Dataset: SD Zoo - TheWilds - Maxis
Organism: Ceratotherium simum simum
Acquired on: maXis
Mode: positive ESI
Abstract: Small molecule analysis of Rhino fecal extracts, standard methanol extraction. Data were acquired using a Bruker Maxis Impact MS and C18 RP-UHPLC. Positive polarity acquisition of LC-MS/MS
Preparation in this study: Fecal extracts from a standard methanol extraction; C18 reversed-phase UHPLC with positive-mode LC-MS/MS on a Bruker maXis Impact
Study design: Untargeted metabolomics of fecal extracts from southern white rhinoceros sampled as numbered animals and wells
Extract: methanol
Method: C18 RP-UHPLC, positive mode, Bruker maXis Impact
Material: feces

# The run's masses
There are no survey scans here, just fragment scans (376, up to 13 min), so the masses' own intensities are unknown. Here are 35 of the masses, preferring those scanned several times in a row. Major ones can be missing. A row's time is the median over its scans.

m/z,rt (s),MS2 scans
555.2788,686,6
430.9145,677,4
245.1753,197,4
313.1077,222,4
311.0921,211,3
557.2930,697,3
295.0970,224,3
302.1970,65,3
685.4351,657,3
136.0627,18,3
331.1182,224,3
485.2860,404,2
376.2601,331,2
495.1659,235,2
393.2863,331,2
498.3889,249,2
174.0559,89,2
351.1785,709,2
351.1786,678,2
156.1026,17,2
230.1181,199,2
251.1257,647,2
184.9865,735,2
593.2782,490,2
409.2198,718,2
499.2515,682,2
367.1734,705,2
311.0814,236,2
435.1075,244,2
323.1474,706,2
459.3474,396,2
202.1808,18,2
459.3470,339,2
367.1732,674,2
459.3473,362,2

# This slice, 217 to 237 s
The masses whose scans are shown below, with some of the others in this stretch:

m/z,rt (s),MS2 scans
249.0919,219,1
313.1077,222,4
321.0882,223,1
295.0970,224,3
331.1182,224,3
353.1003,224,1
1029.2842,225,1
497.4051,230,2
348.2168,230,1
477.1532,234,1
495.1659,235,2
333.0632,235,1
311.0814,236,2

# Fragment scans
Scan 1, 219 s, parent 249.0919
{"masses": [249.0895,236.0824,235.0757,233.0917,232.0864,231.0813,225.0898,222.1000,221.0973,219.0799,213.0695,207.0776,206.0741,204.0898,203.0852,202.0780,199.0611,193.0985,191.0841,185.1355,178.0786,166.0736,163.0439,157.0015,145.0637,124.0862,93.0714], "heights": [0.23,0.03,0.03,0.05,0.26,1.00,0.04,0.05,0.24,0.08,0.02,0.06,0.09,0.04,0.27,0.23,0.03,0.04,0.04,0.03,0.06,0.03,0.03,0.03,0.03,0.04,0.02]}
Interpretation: C17H13O2+; most likely C17H12O2 as [M+H]+. No structure assigned.
Assigned peaks: 249.0895 C17H13O2+ (precursor); 231.0813 C17H11O+ (loss of H2O); 221.0973 C16H13O+ (loss of CO); 219.0799 C16H11O+ (loss of CH2O); 203.0852 C16H11+ (loss of CH2O2)
Possible structures for C17H12O2 [M+H]+ (probability): 3,3'-spirobi[indene]-4,4'-diol, Oc1cccc2c1C1(C=C2)C=Cc2cccc(O)c21, p=0.08; 10,12-dihydrobenzo[b]xanthen-9-one, O=C1C=Cc2cc3c(cc2C1)Cc1ccccc1O3, p=0.06; something else, p=0.86

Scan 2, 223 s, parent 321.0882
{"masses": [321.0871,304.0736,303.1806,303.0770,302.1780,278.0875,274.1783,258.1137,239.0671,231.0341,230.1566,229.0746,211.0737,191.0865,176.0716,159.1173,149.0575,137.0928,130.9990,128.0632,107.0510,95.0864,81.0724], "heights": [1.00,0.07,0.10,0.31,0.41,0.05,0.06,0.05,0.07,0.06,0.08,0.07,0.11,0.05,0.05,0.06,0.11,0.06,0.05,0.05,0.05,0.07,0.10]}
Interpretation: Composition C18H13N2O4+; not identified further. This scan alone may not settle the call.

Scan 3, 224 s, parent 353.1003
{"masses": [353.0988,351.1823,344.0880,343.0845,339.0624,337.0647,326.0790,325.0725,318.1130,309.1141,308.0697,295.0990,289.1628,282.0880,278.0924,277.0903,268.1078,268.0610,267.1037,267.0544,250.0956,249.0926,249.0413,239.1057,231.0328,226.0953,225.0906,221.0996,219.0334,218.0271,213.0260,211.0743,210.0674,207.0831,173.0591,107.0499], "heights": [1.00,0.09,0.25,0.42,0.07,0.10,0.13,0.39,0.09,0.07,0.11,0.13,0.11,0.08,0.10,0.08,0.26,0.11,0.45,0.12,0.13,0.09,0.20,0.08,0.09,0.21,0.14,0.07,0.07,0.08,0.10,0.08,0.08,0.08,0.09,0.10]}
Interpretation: C18H18NaO6+; most likely C18H18O6 as [M+Na]+. No structure assigned. This scan alone may not settle the call.
Assigned peaks: 353.0988 C18H18NaO6+ (precursor); 325.0725 C16H14NaO6+ (loss of C2H4); 309.1141 C17H18NaO4+ (loss of CO2); 277.0903 C18H13O3+; 249.0413 C12H9O6+; 221.0996 C16H13O+; 207.0831 C15H11O+; 107.0499 C7H7O+

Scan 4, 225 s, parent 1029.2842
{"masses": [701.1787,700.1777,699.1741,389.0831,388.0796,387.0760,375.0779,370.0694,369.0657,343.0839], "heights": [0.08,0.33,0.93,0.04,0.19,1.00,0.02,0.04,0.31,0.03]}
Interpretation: C46H54NaO25+; most likely C46H54O25 as [M+Na]+. No structure assigned. Another ion of the same compound would help confirm this.

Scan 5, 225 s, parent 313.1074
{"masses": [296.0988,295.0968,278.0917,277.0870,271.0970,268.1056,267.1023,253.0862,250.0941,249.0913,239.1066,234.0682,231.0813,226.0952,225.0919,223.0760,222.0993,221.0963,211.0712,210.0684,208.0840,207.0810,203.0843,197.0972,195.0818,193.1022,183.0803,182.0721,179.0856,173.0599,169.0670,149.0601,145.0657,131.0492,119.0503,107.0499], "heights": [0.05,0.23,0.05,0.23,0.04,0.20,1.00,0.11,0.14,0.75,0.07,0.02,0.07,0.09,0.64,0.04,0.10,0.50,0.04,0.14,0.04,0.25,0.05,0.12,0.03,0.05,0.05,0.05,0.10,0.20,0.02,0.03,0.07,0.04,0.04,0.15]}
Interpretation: Appears at about the same time as scan 3, and the two masses fit one molecule, C18H18O6, as [M+Na]+ there and [M+H-H2O]+ here. So this ion is probably C18H17O5+.
Assigned peaks: 295.0968 C18H15O4+ (loss of H2O); 277.0870 C18H13O3+ (loss of 2 H2O); 271.0970 C16H15O4+ (loss of C2H2O); 267.1023 C17H15O3+ (loss of CH2O2); 253.0862 C16H13O3+ (loss of C2H4O2); 249.0913 C17H13O2+ (loss of CH2O2 + H2O); 239.1066 C16H15O2+ (loss of C2H2O3); 231.0813 C17H11O+; 225.0919 C15H13O2+ (loss of C3H4O3); 223.0760 C15H11O2+ (loss of C3H6O3); 221.0963 C16H13O+ (loss of C2H4O4); 207.0810 C15H11O+; 203.0843 C16H11+; 197.0972 C14H13O+; 193.1022 C15H13+; 183.0803 C13H11O+; 179.0856 C14H11+; 173.0599 C11H9O2+; 145.0657 C10H9O+; 107.0499 C7H7O+

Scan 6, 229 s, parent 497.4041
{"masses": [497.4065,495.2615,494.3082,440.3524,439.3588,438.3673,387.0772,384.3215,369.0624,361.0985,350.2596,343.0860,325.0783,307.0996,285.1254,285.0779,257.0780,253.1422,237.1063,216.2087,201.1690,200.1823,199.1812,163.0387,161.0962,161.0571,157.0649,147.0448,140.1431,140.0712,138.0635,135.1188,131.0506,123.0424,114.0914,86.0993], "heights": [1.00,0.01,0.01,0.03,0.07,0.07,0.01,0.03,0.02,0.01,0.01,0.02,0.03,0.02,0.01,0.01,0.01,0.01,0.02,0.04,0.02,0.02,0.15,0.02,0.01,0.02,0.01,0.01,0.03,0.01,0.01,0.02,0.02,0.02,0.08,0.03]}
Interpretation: Small ions: 140.1431 C9H18N+, 135.1188 C10H15+.

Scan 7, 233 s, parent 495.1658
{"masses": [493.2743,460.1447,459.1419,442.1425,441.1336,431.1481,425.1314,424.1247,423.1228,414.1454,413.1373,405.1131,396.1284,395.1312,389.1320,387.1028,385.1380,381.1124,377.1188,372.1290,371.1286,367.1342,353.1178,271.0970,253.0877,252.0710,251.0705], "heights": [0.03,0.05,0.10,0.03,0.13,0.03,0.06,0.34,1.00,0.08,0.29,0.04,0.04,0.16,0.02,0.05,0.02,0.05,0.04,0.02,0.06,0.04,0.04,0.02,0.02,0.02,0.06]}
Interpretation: Best ion formula, uncertain: C27H27O9+.
Assigned peaks: 459.1419 C27H23O7+ (loss of 2 H2O); 441.1336 C27H21O6+ (loss of 3 H2O); 423.1228 C27H19O5+; 413.1373 C26H21O5+; 405.1131 C27H17O4+; 381.1124 C25H17O4+; 371.1286 C24H19O4+; 251.0705 C16H11O3+

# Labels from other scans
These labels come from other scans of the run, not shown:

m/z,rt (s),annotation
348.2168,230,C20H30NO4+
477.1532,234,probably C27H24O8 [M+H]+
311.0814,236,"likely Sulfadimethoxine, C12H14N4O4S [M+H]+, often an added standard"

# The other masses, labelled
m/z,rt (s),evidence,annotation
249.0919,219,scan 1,probably C17H12O2 [M+H]+
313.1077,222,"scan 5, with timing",probably [M+H-H2O]+ of the molecule that gives 353.1003 (C18H18O6)
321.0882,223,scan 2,probably C18H13N2O4+
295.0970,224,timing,probably [M+H-2H2O]+ of the molecule that gives 353.1003 (C18H18O6)
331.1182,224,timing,probably [M+H]+ of the molecule that gives 353.1003 (C18H18O6)
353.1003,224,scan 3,probably C18H18O6 [M+Na]+
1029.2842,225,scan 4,probably C46H54O25 [M+Na]+
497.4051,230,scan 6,unknown
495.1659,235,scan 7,tentatively C27H27O9+
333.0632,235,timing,"probably [M+Na]+ of the molecule that gives 311.0814 (likely Sulfadimethoxine), often an added standard"

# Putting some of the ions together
- At 224 s, 4 masses probably come from one molecule, C18H18O6: 353.1003 [M+Na]+, 331.1182 [M+H]+, 313.1077 [M+H-H2O]+ and 295.0970 [M+H-2H2O]+.
- At 236 s, 2 masses probably come from one molecule, likely Sulfadimethoxine (C12H14N4O4S), often an added standard: 311.0814 [M+H]+ and 333.0632 [M+Na]+.